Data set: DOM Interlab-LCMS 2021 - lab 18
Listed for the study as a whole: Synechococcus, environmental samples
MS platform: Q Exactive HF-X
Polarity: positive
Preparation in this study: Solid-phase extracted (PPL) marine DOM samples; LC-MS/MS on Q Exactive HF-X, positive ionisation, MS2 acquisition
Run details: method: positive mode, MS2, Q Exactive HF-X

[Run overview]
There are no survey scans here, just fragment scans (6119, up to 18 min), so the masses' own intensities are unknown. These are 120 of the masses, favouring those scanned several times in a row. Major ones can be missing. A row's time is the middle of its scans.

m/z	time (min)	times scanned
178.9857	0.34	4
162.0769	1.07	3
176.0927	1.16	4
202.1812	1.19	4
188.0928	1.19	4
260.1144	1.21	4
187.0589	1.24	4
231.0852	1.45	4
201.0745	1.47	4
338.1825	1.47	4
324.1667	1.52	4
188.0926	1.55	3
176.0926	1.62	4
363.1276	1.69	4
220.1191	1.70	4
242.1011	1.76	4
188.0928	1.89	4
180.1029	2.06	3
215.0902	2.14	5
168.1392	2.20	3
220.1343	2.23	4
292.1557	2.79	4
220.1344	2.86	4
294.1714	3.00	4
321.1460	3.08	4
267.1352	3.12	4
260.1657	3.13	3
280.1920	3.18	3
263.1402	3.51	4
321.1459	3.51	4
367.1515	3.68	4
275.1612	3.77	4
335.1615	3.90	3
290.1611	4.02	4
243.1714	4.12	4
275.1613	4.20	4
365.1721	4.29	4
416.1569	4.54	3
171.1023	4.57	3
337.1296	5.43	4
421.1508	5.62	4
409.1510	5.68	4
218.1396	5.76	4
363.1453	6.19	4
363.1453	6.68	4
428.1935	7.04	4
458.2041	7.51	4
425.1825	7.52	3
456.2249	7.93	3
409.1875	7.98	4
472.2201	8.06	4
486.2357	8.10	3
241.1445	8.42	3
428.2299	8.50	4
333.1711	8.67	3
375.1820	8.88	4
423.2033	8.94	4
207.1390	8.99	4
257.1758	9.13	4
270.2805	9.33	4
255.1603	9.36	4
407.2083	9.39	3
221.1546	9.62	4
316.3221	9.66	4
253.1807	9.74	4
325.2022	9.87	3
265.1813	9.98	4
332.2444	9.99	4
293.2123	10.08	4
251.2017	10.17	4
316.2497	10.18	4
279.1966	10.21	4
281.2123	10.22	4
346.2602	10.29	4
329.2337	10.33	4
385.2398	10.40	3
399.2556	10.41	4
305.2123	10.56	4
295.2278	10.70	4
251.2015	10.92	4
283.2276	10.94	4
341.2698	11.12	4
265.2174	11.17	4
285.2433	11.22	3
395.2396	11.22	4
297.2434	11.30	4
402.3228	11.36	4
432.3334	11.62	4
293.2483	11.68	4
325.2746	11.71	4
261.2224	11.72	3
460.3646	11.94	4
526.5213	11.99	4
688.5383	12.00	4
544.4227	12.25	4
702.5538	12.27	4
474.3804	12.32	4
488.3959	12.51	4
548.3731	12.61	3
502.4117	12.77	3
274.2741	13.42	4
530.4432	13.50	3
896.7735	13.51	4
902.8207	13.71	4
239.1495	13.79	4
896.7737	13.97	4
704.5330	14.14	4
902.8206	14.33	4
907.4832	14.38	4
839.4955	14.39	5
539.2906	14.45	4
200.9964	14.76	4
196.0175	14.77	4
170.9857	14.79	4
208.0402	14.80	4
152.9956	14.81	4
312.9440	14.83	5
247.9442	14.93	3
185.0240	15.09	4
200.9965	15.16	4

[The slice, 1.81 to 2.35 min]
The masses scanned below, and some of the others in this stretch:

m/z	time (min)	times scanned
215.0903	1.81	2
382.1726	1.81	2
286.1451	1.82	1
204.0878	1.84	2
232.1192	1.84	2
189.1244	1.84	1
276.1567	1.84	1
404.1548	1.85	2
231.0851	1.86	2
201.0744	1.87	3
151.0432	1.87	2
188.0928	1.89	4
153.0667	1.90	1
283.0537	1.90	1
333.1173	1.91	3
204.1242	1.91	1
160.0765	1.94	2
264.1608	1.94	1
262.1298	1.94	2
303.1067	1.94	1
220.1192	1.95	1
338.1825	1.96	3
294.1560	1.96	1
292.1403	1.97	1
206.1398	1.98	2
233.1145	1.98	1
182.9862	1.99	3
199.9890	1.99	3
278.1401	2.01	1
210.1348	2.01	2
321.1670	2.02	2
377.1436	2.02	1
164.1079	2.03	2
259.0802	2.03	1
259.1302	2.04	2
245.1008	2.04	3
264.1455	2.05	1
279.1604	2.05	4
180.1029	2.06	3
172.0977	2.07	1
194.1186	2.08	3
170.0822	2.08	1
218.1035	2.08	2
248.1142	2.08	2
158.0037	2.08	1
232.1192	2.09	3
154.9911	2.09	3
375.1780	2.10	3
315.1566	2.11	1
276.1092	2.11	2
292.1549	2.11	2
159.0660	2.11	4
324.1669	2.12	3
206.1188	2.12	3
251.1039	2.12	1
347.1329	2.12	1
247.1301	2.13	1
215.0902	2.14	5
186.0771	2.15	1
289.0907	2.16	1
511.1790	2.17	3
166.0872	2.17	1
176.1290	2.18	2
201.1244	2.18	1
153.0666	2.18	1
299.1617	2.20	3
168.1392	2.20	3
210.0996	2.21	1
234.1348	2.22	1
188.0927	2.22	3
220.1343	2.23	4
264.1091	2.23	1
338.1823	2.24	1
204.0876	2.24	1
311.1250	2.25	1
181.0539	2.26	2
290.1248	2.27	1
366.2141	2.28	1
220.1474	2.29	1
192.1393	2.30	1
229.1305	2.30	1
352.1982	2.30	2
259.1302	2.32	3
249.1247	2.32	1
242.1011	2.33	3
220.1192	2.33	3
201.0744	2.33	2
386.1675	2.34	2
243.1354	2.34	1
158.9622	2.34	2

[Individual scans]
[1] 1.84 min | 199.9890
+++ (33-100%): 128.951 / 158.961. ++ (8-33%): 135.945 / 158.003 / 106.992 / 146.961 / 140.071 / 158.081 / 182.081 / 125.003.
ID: Likely iron adduct ion: FeC5H8N2O3+. This scan alone may not settle the call.

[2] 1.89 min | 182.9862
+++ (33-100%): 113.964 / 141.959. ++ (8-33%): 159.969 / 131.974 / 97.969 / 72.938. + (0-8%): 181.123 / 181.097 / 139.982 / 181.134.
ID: Reads as inorganic or metal-containing ion.

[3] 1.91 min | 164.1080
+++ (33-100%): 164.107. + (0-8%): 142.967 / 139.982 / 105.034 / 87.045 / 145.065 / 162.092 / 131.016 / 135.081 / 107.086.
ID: Likely formula C10H13NO ([M+H]+, ion C10H14NO+).
Peak formulas, by exact mass:
- m/z 105.034 C7H5O+ (C3H9N lost)
- m/z 107.086 C8H11+ (C2H3NO lost)
- m/z 135.081 C9H11O+ (CH3N lost)
- m/z 164.107 C10H14NO+ precursor

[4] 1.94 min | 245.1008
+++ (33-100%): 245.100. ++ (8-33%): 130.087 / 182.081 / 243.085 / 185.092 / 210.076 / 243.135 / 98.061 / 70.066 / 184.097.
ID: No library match. Formula: undetermined. Fragments with one fitting formula: 98.061 C5H8NO+, 70.066 C4H8N+. Possible markers: 70.066 (proline immonium).

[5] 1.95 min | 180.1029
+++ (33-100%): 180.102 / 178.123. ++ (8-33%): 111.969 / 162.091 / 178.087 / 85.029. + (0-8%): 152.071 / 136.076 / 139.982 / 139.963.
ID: Ion formula C10H14NO2+; adduct and structure open.

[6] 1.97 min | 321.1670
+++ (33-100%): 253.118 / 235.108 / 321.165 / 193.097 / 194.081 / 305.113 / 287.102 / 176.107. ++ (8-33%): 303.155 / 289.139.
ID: Likely formula C13H24N2O7 ([M+H]+, ion C13H25N2O7+).
Peak formulas, by exact mass:
- m/z 176.107 C11H14NO+
- m/z 193.097 C10H13N2O2+
- m/z 194.081 C10H12NO3+
- m/z 235.108 C12H15N2O3+
- m/z 253.118 C12H17N2O4+
- m/z 289.139 C12H21N2O6+ (CH4O lost)
- m/z 303.155 C13H23N2O6+ (H2O lost)
- m/z 321.165 C13H25N2O7+ precursor

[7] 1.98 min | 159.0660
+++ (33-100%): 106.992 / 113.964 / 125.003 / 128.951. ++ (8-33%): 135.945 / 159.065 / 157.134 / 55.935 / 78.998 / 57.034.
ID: Ion formula probably C7H11O4+. May be an in-source fragment. Much of the strong signal is not assigned to this ion.

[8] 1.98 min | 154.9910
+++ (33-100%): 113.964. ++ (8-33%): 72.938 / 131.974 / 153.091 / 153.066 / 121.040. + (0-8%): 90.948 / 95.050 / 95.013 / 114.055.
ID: Likely iron adduct ion: FeC4H7N2O+.

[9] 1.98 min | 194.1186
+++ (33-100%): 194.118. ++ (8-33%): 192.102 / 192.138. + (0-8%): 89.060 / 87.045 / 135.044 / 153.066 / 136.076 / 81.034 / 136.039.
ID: Likely formula C11H15NO2 ([M+H]+, ion C11H16NO2+).

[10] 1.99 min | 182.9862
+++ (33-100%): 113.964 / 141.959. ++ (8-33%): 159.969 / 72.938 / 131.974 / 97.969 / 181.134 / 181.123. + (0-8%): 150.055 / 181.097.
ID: Reads as inorganic or metal-containing ion.

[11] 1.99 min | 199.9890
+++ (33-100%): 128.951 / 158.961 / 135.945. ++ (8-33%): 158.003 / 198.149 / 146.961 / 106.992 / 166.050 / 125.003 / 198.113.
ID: Likely iron adduct ion: FeC5H8N2O3+. This scan alone may not settle the call.

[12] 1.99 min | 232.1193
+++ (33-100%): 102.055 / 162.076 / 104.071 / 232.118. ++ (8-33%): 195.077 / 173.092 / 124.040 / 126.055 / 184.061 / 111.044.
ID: Likely formula C10H17NO5 ([M+H]+, ion C10H18NO5+).
Peak formulas, by exact mass:
- m/z 102.055 C4H8NO2+
- m/z 104.071 C4H10NO2+
- m/z 111.044 C6H7O2+
- m/z 124.040 C6H6NO2+
- m/z 126.055 C6H8NO2+
- m/z 162.076 C6H12NO4+ (C4H6O lost)
- m/z 184.061 C8H10NO4+
- m/z 232.118 C10H18NO5+ precursor

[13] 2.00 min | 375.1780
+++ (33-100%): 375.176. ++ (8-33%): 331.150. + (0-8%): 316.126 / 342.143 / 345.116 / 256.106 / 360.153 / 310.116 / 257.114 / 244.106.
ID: Likely formula C16H26N2O8 ([M+H]+, ion C16H27N2O8+).
Peak formulas, by exact mass:
- m/z 244.106 C10H16N2O5+•
- m/z 256.106 C11H16N2O5+•
- m/z 257.114 C11H17N2O5+
- m/z 310.116 C14H18N2O6+•
- m/z 316.126 C13H20N2O7+•
- m/z 331.150 C14H23N2O7+ (C2H4O lost)
- m/z 342.143 C15H22N2O7+•
- m/z 360.153 C15H24N2O8+•
- m/z 375.176 C16H27N2O8+ precursor

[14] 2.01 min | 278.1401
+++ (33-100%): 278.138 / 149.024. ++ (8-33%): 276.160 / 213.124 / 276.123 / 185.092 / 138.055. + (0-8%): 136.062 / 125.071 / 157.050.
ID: Ion formula probably C15H20NO4+. The call may need more than this one scan.
Peak formulas, by exact mass:
- m/z 138.055 C7H8NO2+
- m/z 149.024 C8H5O3+
- m/z 157.050 C7H9O4+
- m/z 278.138 C15H20NO4+ precursor

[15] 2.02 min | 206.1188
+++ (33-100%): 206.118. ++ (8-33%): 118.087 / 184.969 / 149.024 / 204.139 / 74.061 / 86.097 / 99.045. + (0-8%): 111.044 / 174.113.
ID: Ion formula probably C12H16NO2+. The call may need more than this one scan.
Peak formulas, by exact mass:
- m/z 74.061 C3H8NO+
- m/z 86.097 C5H12N+
- m/z 99.045 C5H7O2+
- m/z 111.044 C6H7O2+ (C6H9N lost)
- m/z 118.087 C5H12NO2+ (C7H4 lost)
- m/z 206.118 C12H16NO2+ precursor

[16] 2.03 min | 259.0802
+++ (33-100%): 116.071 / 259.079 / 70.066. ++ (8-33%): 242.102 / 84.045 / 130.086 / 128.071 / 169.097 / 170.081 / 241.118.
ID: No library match. Formula: undetermined. Fragments with one fitting formula: 116.071 C5H10NO2+, 84.045 C4H6NO+, 70.066 C4H8N+. Possible markers: 84.045 (glutamate or glutamine fragment), 70.066 (proline immonium).

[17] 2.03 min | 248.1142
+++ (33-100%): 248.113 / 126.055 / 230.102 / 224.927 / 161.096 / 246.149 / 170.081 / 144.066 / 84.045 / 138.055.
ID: Ion formula probably C10H18NO6+.
Structure candidates for C10H17NO6 [M+H]+, most likely first:
- C=COC1OC(CO)C(O)C(O)C1NC(C)=O: 9%
- CC(=O)OC1C(C)OC(O)C(N)C1OC(C)=O: 4%
- none of these: 87%
Peak formulas, by exact mass:
- m/z 84.045 C4H6NO+
- m/z 126.055 C6H8NO2+
- m/z 138.055 C7H8NO2+
- m/z 144.066 C6H10NO3+
- m/z 170.081 C8H12NO3+ (C2H6O3 lost)
- m/z 230.102 C10H16NO5+ (H2O lost)
- m/z 248.113 C10H18NO6+ precursor

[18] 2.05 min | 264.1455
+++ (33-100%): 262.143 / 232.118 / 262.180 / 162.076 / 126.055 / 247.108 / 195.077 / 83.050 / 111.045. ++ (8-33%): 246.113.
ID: Ion formula probably C11H22NO6+. The call may need more than this one scan.
Peak formulas, by exact mass:
- m/z 83.050 C5H7O+
- m/z 111.045 C6H7O2+
- m/z 126.055 C6H8NO2+
- m/z 162.076 C6H12NO4+
- m/z 232.118 C10H18NO5+ (CH4O lost)

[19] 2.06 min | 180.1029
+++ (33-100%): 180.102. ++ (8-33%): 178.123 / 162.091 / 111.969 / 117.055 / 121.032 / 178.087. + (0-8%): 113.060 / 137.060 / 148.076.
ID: Ion formula C10H14NO2+; adduct and structure open.

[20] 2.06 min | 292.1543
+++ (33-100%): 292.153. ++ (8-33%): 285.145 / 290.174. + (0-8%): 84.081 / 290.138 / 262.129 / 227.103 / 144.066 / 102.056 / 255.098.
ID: Ion formula probably C16H22NO4+. This scan alone may not settle the call.

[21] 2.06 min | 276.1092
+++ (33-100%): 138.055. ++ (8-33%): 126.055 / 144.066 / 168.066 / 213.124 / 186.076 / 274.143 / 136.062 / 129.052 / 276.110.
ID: Ion formula C11H18NO7+; adduct and structure open.
Peak formulas, by exact mass:
- m/z 126.055 C6H8NO2+
- m/z 138.055 C7H8NO2+
- m/z 144.066 C6H10NO3+
- m/z 168.066 C8H10NO3+
- m/z 186.076 C8H12NO4+ (C3H6O3 lost)
- m/z 276.110 C11H18NO7+ precursor

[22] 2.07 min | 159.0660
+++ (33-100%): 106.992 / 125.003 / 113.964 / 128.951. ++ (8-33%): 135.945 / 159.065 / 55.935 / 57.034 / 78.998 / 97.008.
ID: Ion formula C7H11O4+; adduct and structure open. May be an in-source fragment. Much of the strong signal is not assigned to this ion.

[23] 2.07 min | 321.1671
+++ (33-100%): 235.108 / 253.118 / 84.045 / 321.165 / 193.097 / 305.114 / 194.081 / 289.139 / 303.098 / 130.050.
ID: Likely formula C13H24N2O7 ([M+H]+, ion C13H25N2O7+).
Peak formulas, by exact mass:
- m/z 84.045 C4H6NO+
- m/z 130.050 C5H8NO3+
- m/z 193.097 C10H13N2O2+
- m/z 194.081 C10H12NO3+
- m/z 235.108 C12H15N2O3+
- m/z 253.118 C12H17N2O4+
- m/z 289.139 C12H21N2O6+ (CH4O lost)
- m/z 321.165 C13H25N2O7+ precursor

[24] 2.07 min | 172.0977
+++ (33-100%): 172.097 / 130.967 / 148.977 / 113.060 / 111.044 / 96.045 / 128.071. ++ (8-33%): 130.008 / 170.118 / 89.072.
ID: Ion formula probably C8H14NO3+.
Peak formulas, by exact mass:
- m/z 96.045 C5H6NO+ (C3H8O2 lost)
- m/z 111.044 C6H7O2+ (C2H7NO lost)
- m/z 113.060 C6H9O2+ (C2H5NO lost)
- m/z 128.071 C6H10NO2+ (C2H4O lost)
- m/z 172.097 C8H14NO3+ precursor

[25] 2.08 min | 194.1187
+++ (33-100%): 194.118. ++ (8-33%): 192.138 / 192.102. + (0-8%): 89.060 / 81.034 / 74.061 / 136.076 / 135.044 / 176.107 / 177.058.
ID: Likely formula C11H15NO2 ([M+H]+, ion C11H16NO2+).
Peak formulas, by exact mass:
- m/z 74.061 C3H8NO+
- m/z 81.034 C5H5O+
- m/z 135.044 C8H7O2+ (C3H9N lost)
- m/z 136.076 C8H10NO+ (C3H6O lost)
- m/z 176.107 C11H14NO+ (H2O lost)
- m/z 194.118 C11H16NO2+ precursor

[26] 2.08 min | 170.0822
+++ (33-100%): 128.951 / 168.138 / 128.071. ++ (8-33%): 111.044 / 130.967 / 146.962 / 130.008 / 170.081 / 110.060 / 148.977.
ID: Ion formula C8H12NO3+; adduct and structure open.

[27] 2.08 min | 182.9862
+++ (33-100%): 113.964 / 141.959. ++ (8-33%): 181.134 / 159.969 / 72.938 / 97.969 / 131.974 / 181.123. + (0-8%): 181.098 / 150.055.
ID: Reads as inorganic or metal-containing ion.

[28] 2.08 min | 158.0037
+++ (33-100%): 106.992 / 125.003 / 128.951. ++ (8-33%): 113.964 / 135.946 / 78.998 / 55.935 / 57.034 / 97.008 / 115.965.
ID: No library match. Formula: undetermined.

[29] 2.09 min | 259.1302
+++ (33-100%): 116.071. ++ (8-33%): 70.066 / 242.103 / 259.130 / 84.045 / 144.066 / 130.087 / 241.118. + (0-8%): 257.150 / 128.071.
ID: Likely formula C11H18N2O5 ([M+H]+, ion C11H19N2O5+). Likely class: Carboxylic acids and derivatives.
Peak formulas, by exact mass:
- m/z 70.066 C4H8N+
- m/z 84.045 C4H6NO+
- m/z 116.071 C5H10NO2+
- m/z 128.071 C6H10NO2+
- m/z 130.087 C6H12NO2+
- m/z 144.066 C6H10NO3+
- m/z 241.118 C11H17N2O4+ (H2O lost)
- m/z 242.103 C11H16NO5+ (NH3 lost)
- m/z 259.130 C11H19N2O5+ precursor

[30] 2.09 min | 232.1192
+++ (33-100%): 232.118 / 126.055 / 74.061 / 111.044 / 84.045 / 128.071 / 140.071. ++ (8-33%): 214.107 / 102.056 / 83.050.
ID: Ion formula C10H18NO5+; adduct and structure open.
Peak formulas, by exact mass:
- m/z 74.061 C3H8NO+
- m/z 83.050 C5H7O+
- m/z 84.045 C4H6NO+
- m/z 102.056 C4H8NO2+
- m/z 111.044 C6H7O2+
- m/z 126.055 C6H8NO2+
- m/z 128.071 C6H10NO2+
- m/z 140.071 C7H10NO2+ (C3H8O3 lost)
- m/z 214.107 C10H16NO4+ (H2O lost)
- m/z 232.118 C10H18NO5+ precursor

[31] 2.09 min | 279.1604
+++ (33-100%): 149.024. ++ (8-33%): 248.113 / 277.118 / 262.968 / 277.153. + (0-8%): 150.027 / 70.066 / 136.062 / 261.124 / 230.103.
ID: Tentatively Dibutyl phthalate, CCCCOC(=O)c1ccccc1C(=O)OCCCC or a related isomer (C16H22O4, [M+H]+). Likely class: Benzene and substituted derivatives.
Structure candidates for C16H22O4 [M+H]+, most likely first:
- Dibutyl phthalate, CCCCOC(=O)c1ccccc1C(=O)OCCCC: 24%
- Butyl isobutyl phthalate, CCCCOC(=O)c1ccccc1C(=O)OCC(C)C: 17%
- Diisobutyl phthalate, CC(C)COC(=O)c1ccccc1C(=O)OCC(C)C: 3%
- Octyl hydrogen phthalate, CCCCCCCCOC(=O)c1ccccc1C(=O)O: 3%
- none of these: 53%
Peak formulas, by exact mass:
- m/z 149.024 C8H5O3+

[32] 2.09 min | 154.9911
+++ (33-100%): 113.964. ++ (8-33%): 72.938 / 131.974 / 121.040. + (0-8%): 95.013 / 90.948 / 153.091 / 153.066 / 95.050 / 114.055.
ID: Likely iron adduct ion: FeC4H7N2O+.

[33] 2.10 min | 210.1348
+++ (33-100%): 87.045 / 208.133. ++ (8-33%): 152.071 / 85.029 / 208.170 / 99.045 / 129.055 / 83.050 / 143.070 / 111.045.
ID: Likely formula C8H16O5 ([M+NH4]+, ion C8H20NO5+). Likely class: Organooxygen compounds.
Peak formulas, by exact mass:
- m/z 83.050 C5H7O+
- m/z 85.029 C4H5O2+
- m/z 87.045 C4H7O2+
- m/z 99.045 C5H7O2+
- m/z 111.045 C6H7O2+
- m/z 129.055 C6H9O3+
- m/z 143.070 C7H11O3+

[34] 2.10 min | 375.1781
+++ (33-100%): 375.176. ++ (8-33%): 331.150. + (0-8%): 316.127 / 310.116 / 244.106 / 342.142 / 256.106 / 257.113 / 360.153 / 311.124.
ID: Likely formula C16H26N2O8 ([M+H]+, ion C16H27N2O8+).
Peak formulas, by exact mass:
- m/z 244.106 C10H16N2O5+•
- m/z 256.106 C11H16N2O5+•
- m/z 257.113 C11H17N2O5+
- m/z 310.116 C14H18N2O6+•
- m/z 311.124 C14H19N2O6+
- m/z 316.127 C13H20N2O7+•
- m/z 331.150 C14H23N2O7+ (C2H4O lost)
- m/z 342.142 C15H22N2O7+•
- m/z 360.153 C15H24N2O8+•
- m/z 375.176 C16H27N2O8+ precursor

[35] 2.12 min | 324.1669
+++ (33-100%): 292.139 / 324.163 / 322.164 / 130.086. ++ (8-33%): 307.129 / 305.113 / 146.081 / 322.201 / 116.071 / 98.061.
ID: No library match. Formula: undetermined. Mass differences fit CH4O to 292.139. Fragments with one fitting formula: 146.081 C6H12NO3+, 116.071 C5H10NO2+, 98.061 C5H8NO+.

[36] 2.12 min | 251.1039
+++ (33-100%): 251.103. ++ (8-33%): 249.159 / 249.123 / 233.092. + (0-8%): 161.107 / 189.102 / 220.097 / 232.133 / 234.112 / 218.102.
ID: Ion formula probably C12H15N2O4+. The call may need more than this one scan.

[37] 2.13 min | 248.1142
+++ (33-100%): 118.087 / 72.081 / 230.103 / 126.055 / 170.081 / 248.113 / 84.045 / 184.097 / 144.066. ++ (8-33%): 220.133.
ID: Ion formula probably C10H18NO6+.
Peak formulas, by exact mass:
- m/z 72.081 C4H10N+
- m/z 84.045 C4H6NO+
- m/z 118.087 C5H12NO2+
- m/z 126.055 C6H8NO2+
- m/z 144.066 C6H10NO3+
- m/z 170.081 C8H12NO3+ (C2H6O3 lost)
- m/z 184.097 C9H14NO3+ (CH2O2 + H2O lost)
- m/z 230.103 C10H16NO5+ (H2O lost)
- m/z 248.113 C10H18NO6+ precursor

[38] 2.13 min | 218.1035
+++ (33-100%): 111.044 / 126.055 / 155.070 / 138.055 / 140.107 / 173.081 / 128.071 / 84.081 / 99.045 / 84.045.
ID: Ion formula C9H16NO5+; adduct and structure open.
Peak formulas, by exact mass:
- m/z 84.045 C4H6NO+
- m/z 84.081 C5H10N+
- m/z 99.045 C5H7O2+
- m/z 111.044 C6H7O2+
- m/z 126.055 C6H8NO2+ (C3H8O3 lost)
- m/z 128.071 C6H10NO2+ (C3H6O3 lost)
- m/z 138.055 C7H8NO2+
- m/z 140.107 C8H14NO+ (CH2O4 lost)
- m/z 155.070 C8H11O3+ (CH5NO2 lost)
- m/z 173.081 C8H13O4+ (CH3NO lost)

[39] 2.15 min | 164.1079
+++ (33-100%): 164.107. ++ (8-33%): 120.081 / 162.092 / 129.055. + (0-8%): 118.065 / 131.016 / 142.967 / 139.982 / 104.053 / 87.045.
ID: Likely formula C10H13NO ([M+H]+, ion C10H14NO+).

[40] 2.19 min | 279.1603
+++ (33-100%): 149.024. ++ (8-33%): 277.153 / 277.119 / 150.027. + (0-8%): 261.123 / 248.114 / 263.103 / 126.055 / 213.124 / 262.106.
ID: Likely formula C16H22O4 ([M+H]+, ion C16H23O4+). Likely class: Benzene and substituted derivatives.
Structure candidates for C16H22O4 [M+H]+, most likely first:
- Dibutyl phthalate, CCCCOC(=O)c1ccccc1C(=O)OCCCC: 24%
- Diisobutyl phthalate, CC(C)COC(=O)c1ccccc1C(=O)OCC(C)C: 5%
- Butyl isobutyl phthalate, CCCCOC(=O)c1ccccc1C(=O)OCC(C)C: 3%
- none of these: 68%
Peak formulas, by exact mass:
- m/z 149.024 C8H5O3+

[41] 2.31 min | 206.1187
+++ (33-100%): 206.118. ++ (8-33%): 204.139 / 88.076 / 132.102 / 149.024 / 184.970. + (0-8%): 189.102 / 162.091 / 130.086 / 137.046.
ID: Ion formula probably C12H16NO2+. This scan alone may not settle the call.

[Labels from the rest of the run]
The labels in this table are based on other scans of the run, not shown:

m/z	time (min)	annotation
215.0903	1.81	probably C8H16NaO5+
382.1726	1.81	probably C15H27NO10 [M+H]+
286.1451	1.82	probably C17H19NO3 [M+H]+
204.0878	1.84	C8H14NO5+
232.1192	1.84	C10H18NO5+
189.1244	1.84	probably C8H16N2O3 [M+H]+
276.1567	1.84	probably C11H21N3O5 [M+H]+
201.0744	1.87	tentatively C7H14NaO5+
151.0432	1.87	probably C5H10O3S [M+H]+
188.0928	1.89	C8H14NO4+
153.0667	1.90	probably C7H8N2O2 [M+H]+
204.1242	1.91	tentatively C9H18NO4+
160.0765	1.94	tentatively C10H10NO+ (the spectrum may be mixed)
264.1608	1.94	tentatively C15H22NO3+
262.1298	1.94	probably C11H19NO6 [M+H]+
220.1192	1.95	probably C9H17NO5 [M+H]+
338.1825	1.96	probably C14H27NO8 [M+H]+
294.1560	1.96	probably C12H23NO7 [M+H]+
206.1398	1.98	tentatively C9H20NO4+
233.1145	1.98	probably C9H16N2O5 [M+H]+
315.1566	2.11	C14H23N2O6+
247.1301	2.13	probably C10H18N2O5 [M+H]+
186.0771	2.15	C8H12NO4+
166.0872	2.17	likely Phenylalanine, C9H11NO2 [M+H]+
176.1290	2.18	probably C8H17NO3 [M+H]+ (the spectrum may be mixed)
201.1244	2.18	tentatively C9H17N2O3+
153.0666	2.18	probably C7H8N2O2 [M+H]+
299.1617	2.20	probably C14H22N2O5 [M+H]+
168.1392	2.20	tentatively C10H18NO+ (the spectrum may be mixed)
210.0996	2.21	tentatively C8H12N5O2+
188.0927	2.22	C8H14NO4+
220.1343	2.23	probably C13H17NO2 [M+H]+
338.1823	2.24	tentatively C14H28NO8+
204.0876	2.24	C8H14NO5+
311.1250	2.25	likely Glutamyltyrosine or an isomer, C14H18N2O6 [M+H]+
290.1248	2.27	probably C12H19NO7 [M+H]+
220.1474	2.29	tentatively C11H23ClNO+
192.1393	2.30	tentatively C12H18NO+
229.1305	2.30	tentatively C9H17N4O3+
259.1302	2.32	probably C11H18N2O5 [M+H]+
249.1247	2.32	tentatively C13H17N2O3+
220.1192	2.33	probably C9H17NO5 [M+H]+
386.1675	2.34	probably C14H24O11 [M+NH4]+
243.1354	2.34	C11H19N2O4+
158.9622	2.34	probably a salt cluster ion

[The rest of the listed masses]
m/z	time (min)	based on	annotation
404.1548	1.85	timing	probably [M+Na]+ of the molecule that gives 382.1726 (C15H27NO10)
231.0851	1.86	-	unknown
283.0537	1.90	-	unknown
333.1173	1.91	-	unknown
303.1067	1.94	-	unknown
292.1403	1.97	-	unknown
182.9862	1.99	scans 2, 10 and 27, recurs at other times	probably an inorganic or metal-containing ion (perhaps background, or a peak's tail)
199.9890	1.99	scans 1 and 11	probably an iron adduct ion
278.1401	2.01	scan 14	tentatively C15H20NO4+
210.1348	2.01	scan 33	probably C8H16O5 [M+NH4]+
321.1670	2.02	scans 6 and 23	probably C13H24N2O7 [M+H]+
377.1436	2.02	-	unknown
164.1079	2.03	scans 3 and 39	probably C10H13NO [M+H]+
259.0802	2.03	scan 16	unknown
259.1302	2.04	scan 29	probably C11H18N2O5 [M+H]+
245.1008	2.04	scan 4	unknown
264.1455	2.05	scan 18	tentatively C11H22NO6+
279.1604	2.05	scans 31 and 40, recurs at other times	tentatively Dibutyl phthalate or an isomer, C16H22O4 [M+H]+, usually a lab contaminant (perhaps background, or a peak's tail)
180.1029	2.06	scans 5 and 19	probably C10H14NO2+
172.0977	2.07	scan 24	tentatively C8H14NO3+
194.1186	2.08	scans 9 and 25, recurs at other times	probably C11H15NO2 [M+H]+ (perhaps background, or a peak's tail)
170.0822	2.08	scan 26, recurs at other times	probably C8H12NO3+ (perhaps background, or a peak's tail)
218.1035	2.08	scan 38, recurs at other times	C9H16NO5+ (perhaps background, or a peak's tail)
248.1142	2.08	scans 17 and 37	tentatively C10H18NO6+
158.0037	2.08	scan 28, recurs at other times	unknown (perhaps background, or a peak's tail)
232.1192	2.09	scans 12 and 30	probably C10H17NO5 [M+H]+
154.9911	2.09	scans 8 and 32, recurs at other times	probably an iron adduct ion (perhaps background, or a peak's tail)
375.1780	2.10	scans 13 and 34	probably C16H26N2O8 [M+H]+
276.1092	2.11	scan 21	C11H18NO7+
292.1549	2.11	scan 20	tentatively C16H22NO4+
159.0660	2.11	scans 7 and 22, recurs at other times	tentatively C7H11O4+ (the spectrum may be mixed) (perhaps background, or a peak's tail)
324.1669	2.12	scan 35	unknown
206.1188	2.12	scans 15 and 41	tentatively C12H16NO2+
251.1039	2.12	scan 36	tentatively C12H15N2O4+
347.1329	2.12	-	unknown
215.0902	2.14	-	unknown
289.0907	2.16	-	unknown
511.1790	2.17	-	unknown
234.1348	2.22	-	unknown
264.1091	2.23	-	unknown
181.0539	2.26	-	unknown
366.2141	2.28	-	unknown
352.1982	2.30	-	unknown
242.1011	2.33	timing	probably [M+Na]+ of the molecule that gives 220.1192 (C9H17NO5)
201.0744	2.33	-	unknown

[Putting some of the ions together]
- At 1.81 min, 2 masses probably come from one molecule, C15H27NO10: 382.1726 [M+H]+ and 404.1548 [M+Na]+.
- At 2.33 min, 2 masses probably come from one molecule, C9H17NO5: 220.1192 [M+H]+ and 242.1011 [M+Na]+.